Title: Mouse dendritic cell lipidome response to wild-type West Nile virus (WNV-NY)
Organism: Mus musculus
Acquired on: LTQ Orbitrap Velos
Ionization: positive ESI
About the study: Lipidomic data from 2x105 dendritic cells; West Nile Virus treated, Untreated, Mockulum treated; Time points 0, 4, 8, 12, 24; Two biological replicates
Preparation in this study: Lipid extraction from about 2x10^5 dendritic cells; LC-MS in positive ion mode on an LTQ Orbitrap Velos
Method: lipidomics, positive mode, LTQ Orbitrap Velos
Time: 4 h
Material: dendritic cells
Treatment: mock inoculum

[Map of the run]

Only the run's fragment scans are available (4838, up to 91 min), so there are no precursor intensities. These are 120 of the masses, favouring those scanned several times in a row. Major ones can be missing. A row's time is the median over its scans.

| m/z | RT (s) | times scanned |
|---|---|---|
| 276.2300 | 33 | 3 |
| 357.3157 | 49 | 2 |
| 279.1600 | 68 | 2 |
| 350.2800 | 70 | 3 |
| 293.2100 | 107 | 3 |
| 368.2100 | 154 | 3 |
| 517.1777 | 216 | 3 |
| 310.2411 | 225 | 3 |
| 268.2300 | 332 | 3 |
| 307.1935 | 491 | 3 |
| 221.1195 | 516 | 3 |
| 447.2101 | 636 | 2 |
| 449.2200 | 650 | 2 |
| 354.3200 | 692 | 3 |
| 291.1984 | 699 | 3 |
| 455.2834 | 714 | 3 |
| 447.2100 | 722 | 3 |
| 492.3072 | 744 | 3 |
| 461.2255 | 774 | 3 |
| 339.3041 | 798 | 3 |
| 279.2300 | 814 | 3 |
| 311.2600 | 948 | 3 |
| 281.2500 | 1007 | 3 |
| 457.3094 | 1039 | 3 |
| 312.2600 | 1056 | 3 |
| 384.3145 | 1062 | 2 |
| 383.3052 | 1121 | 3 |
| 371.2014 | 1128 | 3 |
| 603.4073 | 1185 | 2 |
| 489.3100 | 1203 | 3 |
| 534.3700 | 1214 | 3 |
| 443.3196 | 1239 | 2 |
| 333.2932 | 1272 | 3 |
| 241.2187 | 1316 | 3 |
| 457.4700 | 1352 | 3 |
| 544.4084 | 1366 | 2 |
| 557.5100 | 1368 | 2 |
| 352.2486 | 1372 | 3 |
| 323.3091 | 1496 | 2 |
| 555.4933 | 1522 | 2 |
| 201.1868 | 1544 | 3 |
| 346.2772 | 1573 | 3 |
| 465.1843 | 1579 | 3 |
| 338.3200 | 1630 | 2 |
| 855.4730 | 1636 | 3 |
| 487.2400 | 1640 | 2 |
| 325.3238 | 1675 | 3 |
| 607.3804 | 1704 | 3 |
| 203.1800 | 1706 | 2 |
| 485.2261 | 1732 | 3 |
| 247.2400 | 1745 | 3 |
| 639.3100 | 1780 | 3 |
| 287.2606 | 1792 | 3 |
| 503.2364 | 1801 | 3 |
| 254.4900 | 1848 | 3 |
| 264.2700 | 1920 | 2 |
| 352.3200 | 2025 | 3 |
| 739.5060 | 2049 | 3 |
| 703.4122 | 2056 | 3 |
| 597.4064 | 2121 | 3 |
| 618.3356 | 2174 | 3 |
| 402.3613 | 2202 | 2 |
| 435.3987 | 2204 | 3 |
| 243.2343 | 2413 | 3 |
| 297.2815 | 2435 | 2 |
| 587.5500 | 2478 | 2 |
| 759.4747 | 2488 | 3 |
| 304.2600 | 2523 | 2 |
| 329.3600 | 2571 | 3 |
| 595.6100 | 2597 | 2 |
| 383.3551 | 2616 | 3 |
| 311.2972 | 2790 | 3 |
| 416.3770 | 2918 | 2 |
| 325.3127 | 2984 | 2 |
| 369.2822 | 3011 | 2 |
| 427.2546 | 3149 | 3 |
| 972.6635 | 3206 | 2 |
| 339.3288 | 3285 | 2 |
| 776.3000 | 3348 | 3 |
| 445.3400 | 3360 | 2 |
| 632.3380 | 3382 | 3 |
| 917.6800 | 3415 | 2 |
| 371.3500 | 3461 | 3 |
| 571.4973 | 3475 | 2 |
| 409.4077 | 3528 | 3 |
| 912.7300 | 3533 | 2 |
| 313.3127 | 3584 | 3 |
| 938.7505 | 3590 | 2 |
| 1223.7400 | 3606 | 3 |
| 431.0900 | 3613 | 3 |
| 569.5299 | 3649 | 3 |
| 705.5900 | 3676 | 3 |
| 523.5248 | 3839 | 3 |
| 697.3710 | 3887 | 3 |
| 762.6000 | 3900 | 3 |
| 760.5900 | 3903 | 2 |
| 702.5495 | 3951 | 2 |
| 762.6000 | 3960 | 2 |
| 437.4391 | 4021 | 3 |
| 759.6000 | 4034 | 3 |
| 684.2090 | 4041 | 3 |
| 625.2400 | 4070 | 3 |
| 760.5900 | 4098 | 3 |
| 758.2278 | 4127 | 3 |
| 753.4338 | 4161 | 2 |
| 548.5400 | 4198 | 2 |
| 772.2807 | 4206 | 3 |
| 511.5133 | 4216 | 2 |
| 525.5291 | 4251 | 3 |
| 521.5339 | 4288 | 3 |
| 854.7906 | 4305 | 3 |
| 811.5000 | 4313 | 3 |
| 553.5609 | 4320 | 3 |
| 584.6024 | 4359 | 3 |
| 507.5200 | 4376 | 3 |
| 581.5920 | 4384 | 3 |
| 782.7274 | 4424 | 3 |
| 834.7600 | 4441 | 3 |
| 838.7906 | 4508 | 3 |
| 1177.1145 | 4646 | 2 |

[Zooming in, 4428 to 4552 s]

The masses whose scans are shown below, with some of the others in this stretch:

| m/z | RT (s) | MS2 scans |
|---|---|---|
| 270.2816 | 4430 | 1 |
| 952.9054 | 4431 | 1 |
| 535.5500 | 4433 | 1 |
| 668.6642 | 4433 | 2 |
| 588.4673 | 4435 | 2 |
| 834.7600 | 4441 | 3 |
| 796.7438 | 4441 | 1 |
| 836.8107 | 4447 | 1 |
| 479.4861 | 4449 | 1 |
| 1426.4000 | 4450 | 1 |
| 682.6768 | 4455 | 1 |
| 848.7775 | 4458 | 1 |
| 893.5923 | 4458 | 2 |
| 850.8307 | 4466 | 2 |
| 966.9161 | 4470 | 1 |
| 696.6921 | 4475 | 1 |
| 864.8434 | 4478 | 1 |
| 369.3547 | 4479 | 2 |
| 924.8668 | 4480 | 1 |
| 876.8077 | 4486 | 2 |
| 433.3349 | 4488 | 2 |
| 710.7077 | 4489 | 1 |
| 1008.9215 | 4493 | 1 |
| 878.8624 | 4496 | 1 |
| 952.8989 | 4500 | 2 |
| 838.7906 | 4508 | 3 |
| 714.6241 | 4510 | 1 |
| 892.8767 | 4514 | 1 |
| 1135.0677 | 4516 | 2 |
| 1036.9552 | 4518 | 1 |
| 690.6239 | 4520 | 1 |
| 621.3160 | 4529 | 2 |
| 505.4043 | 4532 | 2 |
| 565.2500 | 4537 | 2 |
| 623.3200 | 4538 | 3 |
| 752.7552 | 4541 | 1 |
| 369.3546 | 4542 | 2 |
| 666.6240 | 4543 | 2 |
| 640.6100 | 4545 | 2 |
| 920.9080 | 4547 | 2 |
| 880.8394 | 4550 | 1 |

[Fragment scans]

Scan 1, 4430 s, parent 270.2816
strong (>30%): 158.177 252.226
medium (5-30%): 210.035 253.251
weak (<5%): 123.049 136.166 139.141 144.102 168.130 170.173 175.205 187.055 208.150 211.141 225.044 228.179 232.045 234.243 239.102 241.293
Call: Best ion formula, uncertain: C17H36NO+. Some main peaks are unassigned, so the spectrum may be mixed.

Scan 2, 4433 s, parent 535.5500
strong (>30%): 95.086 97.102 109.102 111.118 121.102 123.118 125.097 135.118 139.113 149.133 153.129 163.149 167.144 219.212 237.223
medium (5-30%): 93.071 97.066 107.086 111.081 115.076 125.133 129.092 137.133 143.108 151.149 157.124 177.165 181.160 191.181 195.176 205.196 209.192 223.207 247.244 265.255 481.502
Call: Best ion formula, uncertain: C36H71O2+. Estimated probability 0.63.
Peak formulas, by exact mass: 481.502: C32H65O2+ (loss of C4H6) | 265.255: C18H33O+ | 247.244: C18H31+ | 237.223: C16H29O+ | 223.207: C15H27O+ | 219.212: C16H27+ | 209.192: C14H25O+ | 205.196: C15H25+ | 195.176: C13H23O+ | 191.181: C14H23+ | 181.160: C12H21O+ | 177.165: C13H21+ | 167.144: C11H19O+ | 163.149: C12H19+ | 157.124: C9H17O2+ | 153.129: C10H17O+ | 151.149: C11H19+ | 149.133: C11H17+ | 143.108: C8H15O2+ | 139.113: C9H15O+ | 137.133: C10H17+ | 135.118: C10H15+ | 129.092: C7H13O2+ | 125.133: C9H17+ | 125.097: C8H13O+ | 123.118: C9H15+ | 121.102: C9H13+ | 115.076: C6H11O2+ | 111.118: C8H15+ | 111.081: C7H11O+ | 109.102: C8H13+ | 107.086: C8H11+ | 97.102: C7H13+ | 97.066: C6H9O+ | 95.086: C7H11+ | 93.071: C7H9+

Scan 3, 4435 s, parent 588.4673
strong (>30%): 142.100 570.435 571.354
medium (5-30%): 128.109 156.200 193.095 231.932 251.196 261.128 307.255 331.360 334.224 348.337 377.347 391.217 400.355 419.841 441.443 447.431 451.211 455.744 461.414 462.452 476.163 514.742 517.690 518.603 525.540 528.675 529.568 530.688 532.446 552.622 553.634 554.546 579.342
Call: Best ion formula, uncertain: C36H62NO5+. This scan alone may not settle the call.

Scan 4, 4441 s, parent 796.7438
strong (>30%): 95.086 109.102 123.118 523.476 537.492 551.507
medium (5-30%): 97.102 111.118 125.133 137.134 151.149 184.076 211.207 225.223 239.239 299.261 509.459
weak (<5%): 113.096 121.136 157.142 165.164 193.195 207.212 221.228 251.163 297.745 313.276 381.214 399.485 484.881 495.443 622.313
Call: triacylglycerol; TG 46:0; C49H94O6; [M+NH4]+.
Peak formulas, by exact mass: 551.507: C35H67O4+ | 537.492: C34H65O4+ | 523.476: C33H63O4+ | 509.459: C32H61O4+ | 495.443: C31H59O4+ | 313.276: C19H37O3+ | 299.261: C18H35O3+ | 239.239: C16H31O+ | 225.223: C15H29O+ | 211.207: C14H27O+ | 165.164: C12H21+ | 151.149: C11H19+ | 137.134: C10H17+ | 125.133: C9H17+ | 123.118: C9H15+ | 111.118: C8H15+ | 109.102: C8H13+ | 97.102: C7H13+ | 95.086: C7H11+

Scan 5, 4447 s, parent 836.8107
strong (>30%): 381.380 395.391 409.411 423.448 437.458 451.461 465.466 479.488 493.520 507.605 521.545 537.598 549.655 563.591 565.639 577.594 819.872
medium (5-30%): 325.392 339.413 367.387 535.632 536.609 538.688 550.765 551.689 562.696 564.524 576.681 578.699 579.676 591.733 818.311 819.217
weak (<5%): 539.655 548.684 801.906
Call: Best ion formula, uncertain: C53H106NO5+. This scan alone may not settle the call.

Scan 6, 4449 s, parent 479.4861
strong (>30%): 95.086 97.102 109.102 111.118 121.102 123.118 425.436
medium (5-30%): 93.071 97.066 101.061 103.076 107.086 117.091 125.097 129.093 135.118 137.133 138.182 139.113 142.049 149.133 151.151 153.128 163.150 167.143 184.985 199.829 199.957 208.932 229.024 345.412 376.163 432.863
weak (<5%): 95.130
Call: Best ion formula, uncertain: C32H63O2+. Estimated probability 0.58.
Peak formulas, by exact mass: 163.150: C12H19+ | 149.133: C11H17+ | 139.113: C9H15O+ | 137.133: C10H17+ | 135.118: C10H15+ | 125.097: C8H13O+ | 123.118: C9H15+ | 121.102: C9H13+ | 117.091: C6H13O2+ | 111.118: C8H15+ | 109.102: C8H13+ | 107.086: C8H11+ | 103.076: C5H11O2+ | 101.061: C5H9O2+ | 97.102: C7H13+ | 97.066: C6H9O+ | 95.086: C7H11+ | 93.071: C7H9+

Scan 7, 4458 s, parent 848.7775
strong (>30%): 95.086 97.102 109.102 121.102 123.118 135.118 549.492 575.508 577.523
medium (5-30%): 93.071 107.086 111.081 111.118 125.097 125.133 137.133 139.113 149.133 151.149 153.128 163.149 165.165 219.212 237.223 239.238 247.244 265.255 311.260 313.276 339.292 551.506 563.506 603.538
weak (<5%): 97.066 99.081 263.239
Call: [M+NH4]+ of TG 50:2, C53H98O6 (rule-based lipid annotation). Only the total of carbons and double bonds is known.
Peak formulas, by exact mass: 603.538: C39H71O4+ | 577.523: C37H69O4+ | 575.508: C37H67O4+ | 563.506: C36H67O4+ | 551.506: C35H67O4+ | 549.492: C35H65O4+ | 339.292: C21H39O3+ | 313.276: C19H37O3+ | 311.260: C19H35O3+ | 265.255: C18H33O+ | 263.239: C18H31O+ | 247.244: C18H31+ | 239.238: C16H31O+ | 237.223: C16H29O+ | 219.212: C16H27+ | 165.165: C12H21+ | 163.149: C12H19+ | 153.128: C10H17O+ | 151.149: C11H19+ | 149.133: C11H17+ | 139.113: C9H15O+ | 137.133: C10H17+ | 135.118: C10H15+ | 125.133: C9H17+ | 125.097: C8H13O+ | 123.118: C9H15+ | 121.102: C9H13+ | 111.118: C8H15+ | 111.081: C7H11O+ | 109.102: C8H13+ | 107.086: C8H11+ | 99.081: C6H11O+ | 97.102: C7H13+ | 97.066: C6H9O+ | 95.086: C7H11+ | 93.071: C7H9+

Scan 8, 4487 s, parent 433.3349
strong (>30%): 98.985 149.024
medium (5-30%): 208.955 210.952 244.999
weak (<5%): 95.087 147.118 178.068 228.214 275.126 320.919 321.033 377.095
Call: Best ion formula, uncertain: C27H45O4+. Some main peaks are unassigned, so the spectrum may be mixed.

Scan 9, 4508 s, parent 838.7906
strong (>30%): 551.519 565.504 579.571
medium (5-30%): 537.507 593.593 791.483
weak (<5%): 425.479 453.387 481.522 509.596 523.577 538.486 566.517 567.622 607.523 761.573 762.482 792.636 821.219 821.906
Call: Ion formula C52H104NO6+; adduct and structure open.

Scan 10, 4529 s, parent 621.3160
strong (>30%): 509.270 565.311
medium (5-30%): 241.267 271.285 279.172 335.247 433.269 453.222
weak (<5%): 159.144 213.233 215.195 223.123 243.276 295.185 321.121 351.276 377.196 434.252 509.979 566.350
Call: Ion formula C33H51O7P2+; adduct and structure open. This scan alone may not settle the call.

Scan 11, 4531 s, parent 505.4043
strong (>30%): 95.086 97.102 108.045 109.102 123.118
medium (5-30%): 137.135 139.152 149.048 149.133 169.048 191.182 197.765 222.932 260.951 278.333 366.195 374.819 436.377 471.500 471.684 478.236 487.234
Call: Best ion formula, uncertain: C30H53N2O4+. Estimated probability 0.77.
Peak formulas, by exact mass: 191.182: C14H23+ | 149.133: C11H17+ | 149.048: C8H7NO2+• | 123.118: C9H15+ | 109.102: C8H13+ | 108.045: C6H6NO+ | 97.102: C7H13+ | 95.086: C7H11+

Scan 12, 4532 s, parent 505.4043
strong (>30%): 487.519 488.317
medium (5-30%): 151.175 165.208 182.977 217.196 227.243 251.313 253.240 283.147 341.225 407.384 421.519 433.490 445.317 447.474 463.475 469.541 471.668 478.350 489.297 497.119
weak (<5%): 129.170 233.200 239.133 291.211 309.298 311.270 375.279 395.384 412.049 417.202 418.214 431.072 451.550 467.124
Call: Best ion formula, uncertain: C30H53N2O4+. This scan alone may not settle the call. Some main peaks are unassigned, so the spectrum may be mixed.

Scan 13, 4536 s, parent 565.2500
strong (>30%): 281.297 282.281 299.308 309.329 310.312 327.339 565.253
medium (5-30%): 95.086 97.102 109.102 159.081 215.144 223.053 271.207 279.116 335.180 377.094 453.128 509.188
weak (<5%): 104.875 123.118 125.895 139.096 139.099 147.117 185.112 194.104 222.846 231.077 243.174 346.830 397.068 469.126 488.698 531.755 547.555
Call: Fragments with one fitting formula: 109.102 C8H13+, 97.102 C7H13+, 95.086 C7H11+.

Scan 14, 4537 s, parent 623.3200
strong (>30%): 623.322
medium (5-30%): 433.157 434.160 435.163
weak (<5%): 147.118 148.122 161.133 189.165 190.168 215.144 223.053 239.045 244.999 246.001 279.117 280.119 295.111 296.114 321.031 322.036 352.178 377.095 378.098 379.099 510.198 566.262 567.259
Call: Best ion formula, uncertain: C33H51O7P2+. The selected precursor is its M+2 isotope peak.

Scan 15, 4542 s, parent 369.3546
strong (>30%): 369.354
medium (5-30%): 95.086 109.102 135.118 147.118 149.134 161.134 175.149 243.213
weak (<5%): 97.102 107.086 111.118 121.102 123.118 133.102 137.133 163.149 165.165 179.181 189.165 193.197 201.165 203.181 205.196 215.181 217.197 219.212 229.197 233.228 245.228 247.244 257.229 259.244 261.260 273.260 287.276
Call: Ion formula C27H45+; adduct and structure open. Estimated probability 1.00.
Peak formulas, by exact mass: 369.354: precursor | 287.276: C21H35+ (loss of C6H10) | 273.260: C20H33+ (loss of C7H12) | 261.260: C19H33+ | 259.244: C19H31+ | 257.229: C19H29+ | 247.244: C18H31+ | 245.228: C18H29+ | 243.213: C18H27+ | 233.228: C17H29+ | 229.197: C17H25+ | 219.212: C16H27+ | 217.197: C16H25+ | 215.181: C16H23+ | 205.196: C15H25+ | 203.181: C15H23+ | 201.165: C15H21+ | 193.197: C14H25+ | 189.165: C14H21+ | 179.181: C13H23+ | 175.149: C13H19+ | 165.165: C12H21+ | 163.149: C12H19+ | 161.134: C12H17+ | 149.134: C11H17+ | 147.118: C11H15+ | 137.133: C10H17+ | 135.118: C10H15+ | 133.102: C10H13+ | 123.118: C9H15+ | 121.102: C9H13+ | 111.118: C8H15+ | 109.102: C8H13+ | 107.086: C8H11+ | 97.102: C7H13+ | 95.086: C7H11+

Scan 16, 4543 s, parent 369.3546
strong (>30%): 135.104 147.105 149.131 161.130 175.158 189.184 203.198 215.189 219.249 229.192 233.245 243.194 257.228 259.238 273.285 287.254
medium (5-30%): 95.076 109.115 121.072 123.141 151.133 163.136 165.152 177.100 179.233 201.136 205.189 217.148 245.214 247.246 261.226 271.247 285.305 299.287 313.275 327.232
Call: Ion formula C27H45+; adduct and structure open. This scan alone may not settle the call. Some main peaks are unassigned, so the spectrum may be mixed.

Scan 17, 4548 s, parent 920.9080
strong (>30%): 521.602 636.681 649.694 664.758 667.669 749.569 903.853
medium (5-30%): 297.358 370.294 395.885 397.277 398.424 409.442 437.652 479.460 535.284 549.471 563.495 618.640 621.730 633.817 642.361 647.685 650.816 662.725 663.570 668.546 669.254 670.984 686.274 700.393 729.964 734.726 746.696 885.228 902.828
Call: Best ion formula, uncertain: C59H118NO5+.

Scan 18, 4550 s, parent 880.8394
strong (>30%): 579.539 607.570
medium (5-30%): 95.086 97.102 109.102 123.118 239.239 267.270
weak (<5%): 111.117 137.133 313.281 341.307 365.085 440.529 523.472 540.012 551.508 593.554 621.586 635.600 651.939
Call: triacylglycerol; TG 52:0; C55H106O6; [M+NH4]+.
Peak formulas, by exact mass: 635.600: C41H79O4+ | 607.570: C39H75O4+ | 579.539: C37H71O4+ | 267.270: C18H35O+ | 239.239: C16H31O+ | 123.118: C9H15+ | 109.102: C8H13+ | 97.102: C7H13+ | 95.086: C7H11+

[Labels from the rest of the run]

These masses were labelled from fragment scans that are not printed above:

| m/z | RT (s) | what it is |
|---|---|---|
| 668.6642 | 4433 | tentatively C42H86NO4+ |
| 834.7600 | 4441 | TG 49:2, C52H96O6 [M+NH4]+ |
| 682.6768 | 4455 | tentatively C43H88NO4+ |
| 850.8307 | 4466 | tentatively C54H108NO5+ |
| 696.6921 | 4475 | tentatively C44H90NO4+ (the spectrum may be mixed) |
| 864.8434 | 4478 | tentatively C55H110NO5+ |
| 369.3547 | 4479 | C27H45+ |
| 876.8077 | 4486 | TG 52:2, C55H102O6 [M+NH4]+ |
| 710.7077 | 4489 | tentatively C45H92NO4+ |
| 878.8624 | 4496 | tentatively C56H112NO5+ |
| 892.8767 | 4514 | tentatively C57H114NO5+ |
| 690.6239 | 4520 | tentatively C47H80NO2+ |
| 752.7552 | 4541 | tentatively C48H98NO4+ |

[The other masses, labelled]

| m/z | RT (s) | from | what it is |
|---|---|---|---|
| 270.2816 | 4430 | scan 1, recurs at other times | tentatively C17H36NO+ (the spectrum may be mixed) (perhaps background, or a peak's tail) |
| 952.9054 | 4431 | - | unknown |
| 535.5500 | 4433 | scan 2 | tentatively C36H71O2+ |
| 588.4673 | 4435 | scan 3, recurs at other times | tentatively C36H62NO5+ (perhaps background, or a peak's tail) |
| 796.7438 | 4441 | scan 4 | TG 46:0, C49H94O6 [M+NH4]+ |
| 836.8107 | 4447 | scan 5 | tentatively C53H106NO5+ |
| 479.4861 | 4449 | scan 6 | tentatively C32H63O2+ |
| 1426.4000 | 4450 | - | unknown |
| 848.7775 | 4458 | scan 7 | TG 50:2, C53H98O6 [M+NH4]+ |
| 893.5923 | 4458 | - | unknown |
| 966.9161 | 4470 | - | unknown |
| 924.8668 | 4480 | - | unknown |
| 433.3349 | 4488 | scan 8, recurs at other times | tentatively C27H45O4+ (the spectrum may be mixed) (perhaps background, or a peak's tail) |
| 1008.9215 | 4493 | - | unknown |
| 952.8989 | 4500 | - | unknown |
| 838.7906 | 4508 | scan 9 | probably C52H104NO6+ |
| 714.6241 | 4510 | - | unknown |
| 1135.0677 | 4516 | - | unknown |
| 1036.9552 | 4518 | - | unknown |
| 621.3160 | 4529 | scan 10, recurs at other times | probably C33H51O7P2+ (perhaps background, or a peak's tail) |
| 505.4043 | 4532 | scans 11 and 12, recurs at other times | tentatively C30H53N2O4+ (perhaps background, or a peak's tail) |
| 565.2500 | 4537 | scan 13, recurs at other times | unknown (perhaps background, or a peak's tail) |
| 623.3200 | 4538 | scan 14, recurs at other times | perhaps an isotope peak of C33H51O7P2+ (perhaps background, or a peak's tail) |
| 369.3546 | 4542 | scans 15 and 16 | C27H45+ |
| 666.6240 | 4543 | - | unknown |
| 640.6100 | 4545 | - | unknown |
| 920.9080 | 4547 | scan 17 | tentatively C59H118NO5+ |
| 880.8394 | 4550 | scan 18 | TG 52:0, C55H106O6 [M+NH4]+ |